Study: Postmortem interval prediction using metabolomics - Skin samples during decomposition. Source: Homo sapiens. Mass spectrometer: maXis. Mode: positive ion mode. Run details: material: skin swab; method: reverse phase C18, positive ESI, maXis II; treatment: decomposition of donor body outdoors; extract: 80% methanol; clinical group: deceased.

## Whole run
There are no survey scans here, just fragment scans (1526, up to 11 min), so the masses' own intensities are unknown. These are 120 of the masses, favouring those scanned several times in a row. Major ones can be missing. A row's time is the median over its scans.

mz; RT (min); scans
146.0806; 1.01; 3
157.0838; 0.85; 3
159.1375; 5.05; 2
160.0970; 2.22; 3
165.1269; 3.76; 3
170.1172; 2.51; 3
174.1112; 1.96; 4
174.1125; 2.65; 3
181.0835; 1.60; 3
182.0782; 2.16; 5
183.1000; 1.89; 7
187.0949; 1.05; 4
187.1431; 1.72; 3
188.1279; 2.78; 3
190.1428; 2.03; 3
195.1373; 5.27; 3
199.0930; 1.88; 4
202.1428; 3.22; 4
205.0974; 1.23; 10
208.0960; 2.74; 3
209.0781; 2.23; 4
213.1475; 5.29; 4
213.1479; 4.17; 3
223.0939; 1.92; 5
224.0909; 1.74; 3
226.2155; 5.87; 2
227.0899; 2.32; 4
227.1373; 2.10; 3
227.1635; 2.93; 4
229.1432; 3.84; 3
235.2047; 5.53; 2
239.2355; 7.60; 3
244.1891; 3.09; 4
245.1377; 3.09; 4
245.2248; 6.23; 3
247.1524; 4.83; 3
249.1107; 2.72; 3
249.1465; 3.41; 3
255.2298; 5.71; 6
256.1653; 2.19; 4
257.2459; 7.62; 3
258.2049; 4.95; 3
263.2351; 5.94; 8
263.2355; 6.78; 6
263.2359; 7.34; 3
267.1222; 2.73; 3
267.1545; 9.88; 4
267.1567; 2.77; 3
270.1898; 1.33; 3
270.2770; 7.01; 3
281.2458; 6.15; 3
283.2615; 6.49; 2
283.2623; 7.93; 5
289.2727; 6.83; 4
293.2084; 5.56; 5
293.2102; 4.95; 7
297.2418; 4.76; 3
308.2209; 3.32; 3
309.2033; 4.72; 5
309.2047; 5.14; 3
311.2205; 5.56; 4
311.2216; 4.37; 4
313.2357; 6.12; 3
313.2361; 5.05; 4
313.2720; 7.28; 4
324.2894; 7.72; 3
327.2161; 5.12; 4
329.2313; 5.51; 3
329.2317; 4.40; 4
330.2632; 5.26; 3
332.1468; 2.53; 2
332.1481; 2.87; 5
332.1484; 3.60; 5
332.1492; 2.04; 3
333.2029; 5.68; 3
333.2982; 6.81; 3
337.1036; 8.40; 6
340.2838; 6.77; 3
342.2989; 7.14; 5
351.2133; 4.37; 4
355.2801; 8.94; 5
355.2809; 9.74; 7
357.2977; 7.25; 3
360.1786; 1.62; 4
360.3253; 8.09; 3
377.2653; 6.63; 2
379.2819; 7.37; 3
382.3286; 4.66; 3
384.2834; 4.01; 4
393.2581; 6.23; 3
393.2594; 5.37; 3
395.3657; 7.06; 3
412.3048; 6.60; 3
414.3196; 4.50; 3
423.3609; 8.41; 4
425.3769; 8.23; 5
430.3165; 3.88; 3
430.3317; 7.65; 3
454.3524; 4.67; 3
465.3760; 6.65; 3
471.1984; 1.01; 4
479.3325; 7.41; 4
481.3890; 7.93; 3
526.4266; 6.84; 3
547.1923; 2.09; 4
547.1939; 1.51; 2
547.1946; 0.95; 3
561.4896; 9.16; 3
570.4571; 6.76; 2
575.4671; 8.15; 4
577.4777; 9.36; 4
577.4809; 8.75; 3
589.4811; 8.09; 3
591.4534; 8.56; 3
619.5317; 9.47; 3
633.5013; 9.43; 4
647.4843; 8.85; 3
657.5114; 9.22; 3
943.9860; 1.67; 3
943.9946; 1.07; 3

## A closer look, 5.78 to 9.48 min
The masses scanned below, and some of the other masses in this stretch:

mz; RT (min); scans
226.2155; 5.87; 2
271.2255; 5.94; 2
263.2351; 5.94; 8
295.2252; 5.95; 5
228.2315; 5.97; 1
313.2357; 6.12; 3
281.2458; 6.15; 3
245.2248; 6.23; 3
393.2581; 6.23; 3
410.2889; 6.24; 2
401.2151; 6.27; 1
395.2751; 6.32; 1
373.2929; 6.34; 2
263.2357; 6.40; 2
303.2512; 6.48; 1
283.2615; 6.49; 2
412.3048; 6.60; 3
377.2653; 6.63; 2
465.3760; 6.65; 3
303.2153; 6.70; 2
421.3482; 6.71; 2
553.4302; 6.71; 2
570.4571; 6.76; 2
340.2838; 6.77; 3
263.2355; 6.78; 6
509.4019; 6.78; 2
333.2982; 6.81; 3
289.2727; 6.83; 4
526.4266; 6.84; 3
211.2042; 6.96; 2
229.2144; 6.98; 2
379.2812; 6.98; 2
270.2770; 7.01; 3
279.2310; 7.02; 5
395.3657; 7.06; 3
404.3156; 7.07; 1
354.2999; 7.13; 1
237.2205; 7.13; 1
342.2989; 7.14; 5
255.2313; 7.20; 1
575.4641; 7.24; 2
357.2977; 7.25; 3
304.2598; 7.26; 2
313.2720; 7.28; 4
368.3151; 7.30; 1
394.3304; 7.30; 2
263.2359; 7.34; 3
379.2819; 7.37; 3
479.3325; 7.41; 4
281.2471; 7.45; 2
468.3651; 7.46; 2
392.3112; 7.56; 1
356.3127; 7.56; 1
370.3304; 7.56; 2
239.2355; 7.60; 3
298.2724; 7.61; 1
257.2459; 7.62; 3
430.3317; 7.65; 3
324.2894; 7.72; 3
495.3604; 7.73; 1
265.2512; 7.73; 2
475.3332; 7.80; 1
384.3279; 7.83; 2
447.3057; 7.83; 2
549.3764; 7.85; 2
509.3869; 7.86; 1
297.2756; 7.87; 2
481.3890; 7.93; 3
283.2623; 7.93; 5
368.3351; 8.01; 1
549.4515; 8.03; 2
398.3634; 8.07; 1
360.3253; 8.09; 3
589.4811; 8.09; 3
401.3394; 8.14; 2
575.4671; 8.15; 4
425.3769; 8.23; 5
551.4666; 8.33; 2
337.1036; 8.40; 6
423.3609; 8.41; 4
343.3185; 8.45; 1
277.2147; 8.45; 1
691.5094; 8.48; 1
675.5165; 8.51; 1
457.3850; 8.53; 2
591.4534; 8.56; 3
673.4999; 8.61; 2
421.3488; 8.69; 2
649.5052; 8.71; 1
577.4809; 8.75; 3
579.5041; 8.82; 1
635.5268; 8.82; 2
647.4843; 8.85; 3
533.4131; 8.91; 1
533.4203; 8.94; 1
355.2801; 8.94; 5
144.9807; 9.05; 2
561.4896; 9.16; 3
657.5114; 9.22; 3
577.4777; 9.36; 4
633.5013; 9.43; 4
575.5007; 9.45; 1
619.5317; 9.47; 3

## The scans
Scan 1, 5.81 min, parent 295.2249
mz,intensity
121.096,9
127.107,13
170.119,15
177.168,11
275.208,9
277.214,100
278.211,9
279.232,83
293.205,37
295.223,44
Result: Ion formula probably C18H31O3+.

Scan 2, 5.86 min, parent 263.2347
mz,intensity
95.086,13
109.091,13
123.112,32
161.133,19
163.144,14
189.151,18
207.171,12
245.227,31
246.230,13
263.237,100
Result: Ion formula probably C18H31O+. A better scan would help confirm this.

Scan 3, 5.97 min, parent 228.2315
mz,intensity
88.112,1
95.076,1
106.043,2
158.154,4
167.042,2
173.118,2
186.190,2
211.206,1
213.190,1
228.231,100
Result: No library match. No confident formula. Mass differences fit NH3 to 211.206. By mass alone: 88.112 C5H14N+.

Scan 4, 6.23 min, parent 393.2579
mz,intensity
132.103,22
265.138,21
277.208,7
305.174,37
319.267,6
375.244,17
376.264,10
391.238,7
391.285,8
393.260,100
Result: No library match. No confident formula.

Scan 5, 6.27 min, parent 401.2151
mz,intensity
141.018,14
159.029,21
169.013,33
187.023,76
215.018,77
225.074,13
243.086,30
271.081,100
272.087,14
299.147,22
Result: Likely formula C20H32O8 ([M+H]+, ion C20H33O8+). Estimated probability 0.97. Likely class: Carboxylic acids and derivatives.
Peak formulas, by exact mass: 141.018: C6H5O4+ | 159.029: C6H7O5+ | 169.013: C7H5O5+ | 187.023: C7H7O6+ | 215.018: C8H7O7+ loss of C12H26O | 225.074: C11H13O5+ loss of C9H20O3 | 243.086: C11H15O6+ loss of C9H18O2 | 271.081: C12H15O7+ loss of C8H18O | 299.147: C15H23O6+ loss of C5H10O2

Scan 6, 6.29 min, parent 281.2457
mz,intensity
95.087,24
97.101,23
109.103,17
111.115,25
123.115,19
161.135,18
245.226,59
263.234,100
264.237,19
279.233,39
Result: Ion formula C18H33O2+; adduct and structure open. Estimated probability 1.00. Likely class: Fatty Acyls.
Peak formulas, by exact mass: 95.087: C7H11+ loss of C11H22O2 | 97.101: C7H13+ loss of C11H20O2 | 245.226: C18H29+ loss of 2 H2O | 263.234: C18H31O+ loss of H2O

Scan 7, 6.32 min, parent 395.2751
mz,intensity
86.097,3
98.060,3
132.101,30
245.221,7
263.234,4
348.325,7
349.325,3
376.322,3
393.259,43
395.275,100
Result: Ion formula probably C21H40NaO5+. This ion alone may not settle the call.

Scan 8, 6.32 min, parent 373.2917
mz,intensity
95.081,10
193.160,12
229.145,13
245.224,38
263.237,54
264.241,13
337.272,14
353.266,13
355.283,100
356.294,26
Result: Likely formula C21H40O5 ([M+H]+, ion C21H41O5+). Estimated probability 0.73.
Peak formulas, by exact mass: 193.160: C13H21O+ | 229.145: C12H21O4+ loss of C9H20O | 245.224: C18H29+ | 263.237: C18H31O+ | 337.272: C21H37O3+ loss of 2 H2O | 355.283: C21H39O4+ loss of H2O

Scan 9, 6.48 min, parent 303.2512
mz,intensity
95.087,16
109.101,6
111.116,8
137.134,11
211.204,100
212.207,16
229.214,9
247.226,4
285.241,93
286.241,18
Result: C17H34O4, [M+H]+: MG 14:0 or an isomer (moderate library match). The spectrum gives chain length, not branching or attachment site. Compound class: monoacylglycerol.
Peak formulas, by exact mass: 95.087: C7H11+ | 109.101: C8H13+ | 111.116: C8H15+ loss of C9H20O4 | 137.134: C10H17+ | 211.204: C14H27O+ loss of C3H8O3 | 229.214: C14H29O2+ loss of C3H6O2 | 247.226: C14H31O3+ loss of C3H4O | 285.241: C17H33O3+ loss of H2O

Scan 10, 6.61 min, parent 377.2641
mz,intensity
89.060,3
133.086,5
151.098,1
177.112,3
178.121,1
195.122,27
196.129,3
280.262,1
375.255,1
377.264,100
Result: Ion formula probably C21H38NaO4+. This ion alone may not settle the call.

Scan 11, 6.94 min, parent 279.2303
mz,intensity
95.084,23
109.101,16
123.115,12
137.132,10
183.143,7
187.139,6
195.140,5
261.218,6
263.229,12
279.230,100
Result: Ion formula C18H31O2+; adduct and structure open. Estimated probability 0.97.
Peak formulas, by exact mass: 95.084: C7H11+ loss of C11H20O2 | 109.101: C8H13+ loss of C10H18O2 | 123.115: C9H15+ loss of C9H16O2 | 137.132: C10H17+ loss of C8H14O2 | 195.140: C12H19O2+ loss of C6H12 | 279.230: C18H31O2+ (precursor)

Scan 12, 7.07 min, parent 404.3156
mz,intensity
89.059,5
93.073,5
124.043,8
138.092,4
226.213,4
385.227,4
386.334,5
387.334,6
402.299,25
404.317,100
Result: Ion formula probably C23H43NNaO3+. This ion alone may not settle the call.

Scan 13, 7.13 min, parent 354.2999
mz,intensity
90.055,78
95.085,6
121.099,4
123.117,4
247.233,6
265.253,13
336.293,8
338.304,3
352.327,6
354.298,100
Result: Likely formula C21H39NO3 ([M+H]+, ion C21H40NO3+). Estimated probability 0.95. Likely class: Carboxylic acids and derivatives.
Peak formulas, by exact mass: 90.055: C3H8NO2+ | 95.085: C7H11+ | 123.117: C9H15+ | 265.253: C18H33O+ loss of C3H7NO2 | 336.293: C21H38NO2+ loss of H2O | 354.298: C21H40NO3+ (precursor)

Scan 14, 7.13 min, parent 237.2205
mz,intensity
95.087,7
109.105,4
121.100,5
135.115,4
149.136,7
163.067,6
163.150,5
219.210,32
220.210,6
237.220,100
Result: Ion formula C16H29O+; adduct and structure open. Estimated probability 1.00.
Peak formulas, by exact mass: 95.087: C7H11+ loss of C9H18O | 121.100: C9H13+ loss of C7H16O | 163.150: C12H19+ loss of C4H10O | 219.210: C16H27+ loss of H2O | 237.220: C16H29O+ (precursor)

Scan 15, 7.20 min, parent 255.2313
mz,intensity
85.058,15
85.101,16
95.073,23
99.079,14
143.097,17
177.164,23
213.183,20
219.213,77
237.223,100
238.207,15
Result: Ion formula C16H31O2+; adduct and structure open. Estimated probability 0.97.
Ranked candidates for C16H30O2 [M+H]+: 5-hexadecanolide, CCCCCCCCCCCC1CCCC(=O)O1: 0.13 | 10-heptyloxecan-2-one, CCCCCCCC1CCCCCCCC(=O)O1: 0.04 | something else: 0.83
Peak formulas, by exact mass: 85.101: C6H13+ loss of C10H18O2 | 99.079: C6H11O+ loss of C10H20O | 177.164: C13H21+ | 213.183: C13H25O2+ loss of C3H6 | 219.213: C16H27+ loss of 2 H2O | 237.223: C16H29O+ loss of H2O

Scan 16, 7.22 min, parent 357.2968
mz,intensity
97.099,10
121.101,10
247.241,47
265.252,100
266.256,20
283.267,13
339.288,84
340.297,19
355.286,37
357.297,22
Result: Level 3: C21H40O4 | [M+H]+ | MG 18:1 or isomer. (monoacylglycerol).
Peak formulas, by exact mass: 121.101: C9H13+ | 247.241: C18H31+ | 265.252: C18H33O+ loss of C3H8O3 | 339.288: C21H39O3+ loss of H2O | 357.297: C21H41O4+ (precursor)

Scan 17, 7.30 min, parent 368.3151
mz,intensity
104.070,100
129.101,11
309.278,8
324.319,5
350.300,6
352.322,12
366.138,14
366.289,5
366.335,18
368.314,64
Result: Likely formula C22H41NO3 ([M+H]+, ion C22H42NO3+). Estimated probability 0.86. Likely class: Carboxylic acids and derivatives.
Ranked candidates for C22H41NO3 [M+H]+: 3-[methyl-[(Z)-octadec-9-enoyl]amino]propanoic acid, CCCCCCCCC=CCCCCCCCC(=O)N(C)CCC(=O)O: 0.13 | something else: 0.87
Peak formulas, by exact mass: 104.070: C4H10NO2+ | 309.278: C20H37O2+ loss of C2H5NO | 368.314: C22H42NO3+ (precursor)

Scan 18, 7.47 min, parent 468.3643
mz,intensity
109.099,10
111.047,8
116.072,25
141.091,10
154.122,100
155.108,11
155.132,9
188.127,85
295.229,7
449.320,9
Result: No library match. Tentative formulas, best first: C27H50NO5+, score 0.34. By mass alone: 116.072 C5H10NO2+.

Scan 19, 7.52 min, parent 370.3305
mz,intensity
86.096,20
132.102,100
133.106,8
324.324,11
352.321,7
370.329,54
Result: [M+H]+ of C22H43NO3; a weak lead is Leu-C16:0, CCCCCCCCCCCCCCCC(=O)NC(CC(C)C)C(=O)O or something close to it. Estimated probability 0.60. Likely class: Carboxylic acids and derivatives.
Ranked candidates for C22H43NO3 [M+H]+: Leu-C16:0, CCCCCCCCCCCCCCCC(=O)NC(CC(C)C)C(=O)O: 0.36 | N-Palmitoyl isoleucine, CCCCCCCCCCCCCCCC(=O)NC(C(=O)O)C(C)CC: 0.07 | something else: 0.57
Peak formulas, by exact mass: 86.096: C5H12N+ | 132.102: C6H14NO2+ | 324.324: C21H42NO+ loss of CH2O2 | 352.321: C22H42NO2+ loss of H2O | 370.329: C22H44NO3+ (precursor)

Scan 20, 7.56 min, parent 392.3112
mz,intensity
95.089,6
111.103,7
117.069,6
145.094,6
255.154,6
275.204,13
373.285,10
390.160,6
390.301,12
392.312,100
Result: Appears at about the same time as scan 19, and together they fit one molecule, C22H43NO3, as [M+H]+ there and [M+Na]+ here. The ion is then C22H43NNaO3+.

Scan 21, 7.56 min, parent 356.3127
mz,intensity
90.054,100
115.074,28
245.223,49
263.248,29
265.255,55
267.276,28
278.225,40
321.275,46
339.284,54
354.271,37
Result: Ion formula probably C21H42NO3+. A better scan would help confirm this.

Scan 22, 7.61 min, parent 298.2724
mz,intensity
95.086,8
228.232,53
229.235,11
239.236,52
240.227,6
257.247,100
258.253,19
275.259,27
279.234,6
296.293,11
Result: Ion formula C18H36NO2+; adduct and structure open. Estimated probability 0.99.
Peak formulas, by exact mass: 95.086: C7H11+ | 228.232: C14H30NO+ loss of C4H6O | 239.236: C16H31O+ loss of C2H5NO | 257.247: C16H33O2+ loss of C2H3N

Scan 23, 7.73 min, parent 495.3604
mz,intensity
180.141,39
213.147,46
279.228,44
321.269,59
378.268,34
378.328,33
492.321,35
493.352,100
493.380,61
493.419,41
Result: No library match. No confident formula.

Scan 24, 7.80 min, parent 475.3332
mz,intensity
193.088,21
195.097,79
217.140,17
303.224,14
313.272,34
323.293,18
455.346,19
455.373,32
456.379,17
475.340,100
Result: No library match. No confident formula.

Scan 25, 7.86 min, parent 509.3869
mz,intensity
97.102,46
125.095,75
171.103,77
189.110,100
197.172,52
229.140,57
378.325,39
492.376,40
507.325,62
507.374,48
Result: Ion formula probably C30H53O6+. A better scan would help confirm this.

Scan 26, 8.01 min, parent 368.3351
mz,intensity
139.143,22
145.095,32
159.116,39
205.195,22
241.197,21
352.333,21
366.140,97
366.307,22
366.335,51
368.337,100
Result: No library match. No confident formula.

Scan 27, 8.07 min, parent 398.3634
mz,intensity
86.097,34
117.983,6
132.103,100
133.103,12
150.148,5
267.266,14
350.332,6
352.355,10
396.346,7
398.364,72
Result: Likely formula C24H47NO3 ([M+H]+, ion C24H48NO3+). Estimated probability 0.91. Likely class: Carboxylic acids and derivatives.
Ranked candidates for C24H47NO3 [M+H]+: 4-methyl-2-(octadecanoylamino)pentanoic acid, CCCCCCCCCCCCCCCCCC(=O)NC(CC(C)C)C(=O)O: 0.34 | 3-methyl-2-(octadecanoylamino)pentanoic acid, CCCCCCCCCCCCCCCCCC(=O)NC(C(=O)O)C(C)CC: 0.05 | something else: 0.61
Peak formulas, by exact mass: 86.097: C5H12N+ | 132.103: C6H14NO2+ | 267.266: C18H35O+ loss of C6H13NO2 | 352.355: C23H46NO+ loss of CH2O2 | 398.364: C24H48NO3+ (precursor)

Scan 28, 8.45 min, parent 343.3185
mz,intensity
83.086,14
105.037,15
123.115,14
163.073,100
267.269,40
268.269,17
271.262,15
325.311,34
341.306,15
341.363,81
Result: Ion formula probably C21H43O3+. Much of the strong signal is not assigned to this ion.

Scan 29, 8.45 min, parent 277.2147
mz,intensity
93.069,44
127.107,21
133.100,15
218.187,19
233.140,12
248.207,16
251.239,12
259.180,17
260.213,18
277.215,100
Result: Ion formula probably C18H29O2+. This ion alone may not settle the call.

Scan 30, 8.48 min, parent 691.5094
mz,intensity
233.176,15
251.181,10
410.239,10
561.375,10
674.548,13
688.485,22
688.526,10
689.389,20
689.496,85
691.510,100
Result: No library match. Tentative formulas, best first: C41H71O8+, score 0.11.

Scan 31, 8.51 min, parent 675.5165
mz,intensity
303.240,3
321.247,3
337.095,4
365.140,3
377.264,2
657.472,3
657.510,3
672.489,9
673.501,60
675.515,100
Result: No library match. Tentative formulas, best first: C36H71N2O9+, score 0.11.

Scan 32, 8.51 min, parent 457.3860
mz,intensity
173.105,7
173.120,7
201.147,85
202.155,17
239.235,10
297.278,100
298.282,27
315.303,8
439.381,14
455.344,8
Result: Ion formula probably C27H53O5+. Estimated probability 0.57.
Peak formulas, by exact mass: 201.147: C11H21O3+ | 239.235: C16H31O+ | 297.278: C19H37O2+ loss of C8H16O3 | 439.381: C27H51O4+ loss of H2O

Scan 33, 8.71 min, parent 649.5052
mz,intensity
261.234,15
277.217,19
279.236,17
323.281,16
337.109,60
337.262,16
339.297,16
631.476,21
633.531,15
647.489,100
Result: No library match. No confident formula.

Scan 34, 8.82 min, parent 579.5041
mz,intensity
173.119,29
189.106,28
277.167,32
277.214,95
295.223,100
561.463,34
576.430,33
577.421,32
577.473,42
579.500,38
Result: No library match. No confident formula.

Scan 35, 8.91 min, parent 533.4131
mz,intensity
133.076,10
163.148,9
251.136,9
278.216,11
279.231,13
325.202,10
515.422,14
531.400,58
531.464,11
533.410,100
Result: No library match. No confident formula.

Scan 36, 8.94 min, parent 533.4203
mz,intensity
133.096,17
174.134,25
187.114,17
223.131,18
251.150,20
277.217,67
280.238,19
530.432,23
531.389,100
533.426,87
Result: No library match. No confident formula.

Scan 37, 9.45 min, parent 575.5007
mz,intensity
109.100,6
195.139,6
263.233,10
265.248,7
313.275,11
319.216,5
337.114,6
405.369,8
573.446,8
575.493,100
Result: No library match. No confident formula.

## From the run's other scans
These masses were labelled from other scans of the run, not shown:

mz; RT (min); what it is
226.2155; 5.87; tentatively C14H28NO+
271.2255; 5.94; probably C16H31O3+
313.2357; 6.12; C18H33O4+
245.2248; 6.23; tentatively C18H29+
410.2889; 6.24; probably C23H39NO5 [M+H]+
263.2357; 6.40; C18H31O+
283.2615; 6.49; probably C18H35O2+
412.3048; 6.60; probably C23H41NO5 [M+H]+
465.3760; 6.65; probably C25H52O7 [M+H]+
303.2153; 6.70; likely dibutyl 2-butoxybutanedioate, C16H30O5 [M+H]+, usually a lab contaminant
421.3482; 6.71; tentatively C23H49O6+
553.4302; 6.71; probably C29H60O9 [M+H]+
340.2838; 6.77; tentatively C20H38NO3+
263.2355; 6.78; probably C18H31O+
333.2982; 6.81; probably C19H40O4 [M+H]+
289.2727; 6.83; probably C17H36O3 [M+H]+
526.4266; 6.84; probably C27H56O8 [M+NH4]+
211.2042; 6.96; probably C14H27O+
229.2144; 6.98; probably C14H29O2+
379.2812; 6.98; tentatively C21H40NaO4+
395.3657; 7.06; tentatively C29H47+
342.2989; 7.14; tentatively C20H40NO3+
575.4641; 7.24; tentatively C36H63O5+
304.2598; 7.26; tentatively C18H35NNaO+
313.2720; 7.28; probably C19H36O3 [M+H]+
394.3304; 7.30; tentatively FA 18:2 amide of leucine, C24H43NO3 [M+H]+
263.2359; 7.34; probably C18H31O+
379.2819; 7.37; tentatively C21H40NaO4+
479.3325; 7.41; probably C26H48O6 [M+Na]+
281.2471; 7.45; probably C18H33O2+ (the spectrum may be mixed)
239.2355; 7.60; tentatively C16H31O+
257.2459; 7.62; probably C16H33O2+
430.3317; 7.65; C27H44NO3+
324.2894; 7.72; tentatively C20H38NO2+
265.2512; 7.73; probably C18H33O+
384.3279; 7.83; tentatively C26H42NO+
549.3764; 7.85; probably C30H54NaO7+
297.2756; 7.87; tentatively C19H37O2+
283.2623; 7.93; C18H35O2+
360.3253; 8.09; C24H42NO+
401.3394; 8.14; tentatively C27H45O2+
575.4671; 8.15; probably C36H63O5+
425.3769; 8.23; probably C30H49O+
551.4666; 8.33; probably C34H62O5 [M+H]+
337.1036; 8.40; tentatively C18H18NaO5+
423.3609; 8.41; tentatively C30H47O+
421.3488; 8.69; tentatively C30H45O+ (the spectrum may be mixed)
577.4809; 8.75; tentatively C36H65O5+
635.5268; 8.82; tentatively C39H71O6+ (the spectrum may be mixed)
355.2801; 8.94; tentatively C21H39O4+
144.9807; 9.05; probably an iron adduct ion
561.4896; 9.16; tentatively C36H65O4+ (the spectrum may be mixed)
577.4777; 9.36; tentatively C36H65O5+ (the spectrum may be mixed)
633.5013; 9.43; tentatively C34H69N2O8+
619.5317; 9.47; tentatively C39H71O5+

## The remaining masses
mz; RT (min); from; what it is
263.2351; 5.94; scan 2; tentatively C18H31O+
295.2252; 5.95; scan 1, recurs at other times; tentatively C18H31O3+ (perhaps background, or a peak's tail)
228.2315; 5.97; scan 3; unlabelled
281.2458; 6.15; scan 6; C18H33O2+
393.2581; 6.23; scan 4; unlabelled
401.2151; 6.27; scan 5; probably C20H32O8 [M+H]+
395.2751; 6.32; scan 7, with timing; probably [M+Na]+ of the molecule that gives 373.2929 (C21H40O5)
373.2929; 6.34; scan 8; probably C21H40O5 [M+H]+
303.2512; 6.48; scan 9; tentatively MG 14:0 or an isomer, C17H34O4 [M+H]+
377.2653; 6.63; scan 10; tentatively C21H38NaO4+
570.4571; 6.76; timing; probably [M+NH4]+ of the molecule that gives 553.4302 (C29H60O9)
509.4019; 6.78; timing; probably [M+H]+ of the molecule that gives 526.4266 (C27H56O8)
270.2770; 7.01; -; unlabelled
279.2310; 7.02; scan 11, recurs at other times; C18H31O2+ (perhaps background, or a peak's tail)
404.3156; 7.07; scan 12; tentatively C23H43NNaO3+
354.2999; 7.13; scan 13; probably C21H39NO3 [M+H]+
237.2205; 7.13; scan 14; C16H29O+
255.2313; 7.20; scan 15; C16H31O2+
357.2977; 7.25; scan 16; tentatively MG 18:1 or an isomer, C21H40O4 [M+H]+
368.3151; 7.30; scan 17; probably C22H41NO3 [M+H]+
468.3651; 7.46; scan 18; unlabelled
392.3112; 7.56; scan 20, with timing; probably [M+Na]+ of the molecule that gives 370.3304 (tentatively Leu-C16:0 or an isomer)
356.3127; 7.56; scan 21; tentatively C21H42NO3+
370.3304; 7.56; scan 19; tentatively Leu-C16:0 or an isomer, C22H43NO3 [M+H]+
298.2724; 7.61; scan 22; C18H36NO2+
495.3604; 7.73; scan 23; unlabelled
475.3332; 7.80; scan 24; unlabelled
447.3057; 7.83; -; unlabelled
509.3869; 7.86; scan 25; tentatively C30H53O6+
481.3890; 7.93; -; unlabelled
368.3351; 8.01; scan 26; unlabelled
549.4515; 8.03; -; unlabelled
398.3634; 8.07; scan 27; probably C24H47NO3 [M+H]+
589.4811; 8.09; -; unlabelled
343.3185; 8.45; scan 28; tentatively C21H43O3+ (the spectrum may be mixed)
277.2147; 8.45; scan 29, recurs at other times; tentatively C18H29O2+ (perhaps background, or a peak's tail)
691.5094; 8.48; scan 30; unlabelled
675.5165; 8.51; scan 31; unlabelled
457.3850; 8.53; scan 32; tentatively C27H53O5+
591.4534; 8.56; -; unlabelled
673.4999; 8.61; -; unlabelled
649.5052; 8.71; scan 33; unlabelled
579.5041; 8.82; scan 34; unlabelled
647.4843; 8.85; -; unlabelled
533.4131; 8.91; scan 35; unlabelled
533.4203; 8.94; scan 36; unlabelled
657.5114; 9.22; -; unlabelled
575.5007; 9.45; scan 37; unlabelled

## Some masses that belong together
- At 6.34 min, 2 masses probably come from one molecule, C21H40O5: 373.2929 [M+H]+ and 395.2751 [M+Na]+.
- At 6.71 min, 2 masses probably come from one molecule, C29H60O9: 553.4302 [M+H]+ and 570.4571 [M+NH4]+.
- At 6.84 min, 2 masses probably come from one molecule, C27H56O8: 526.4266 [M+NH4]+ and 509.4019 [M+H]+.
- At 7.56 min, 2 masses probably come from one molecule, tentatively Leu-C16:0 or an isomer (C22H43NO3): 370.3304 [M+H]+ and 392.3112 [M+Na]+.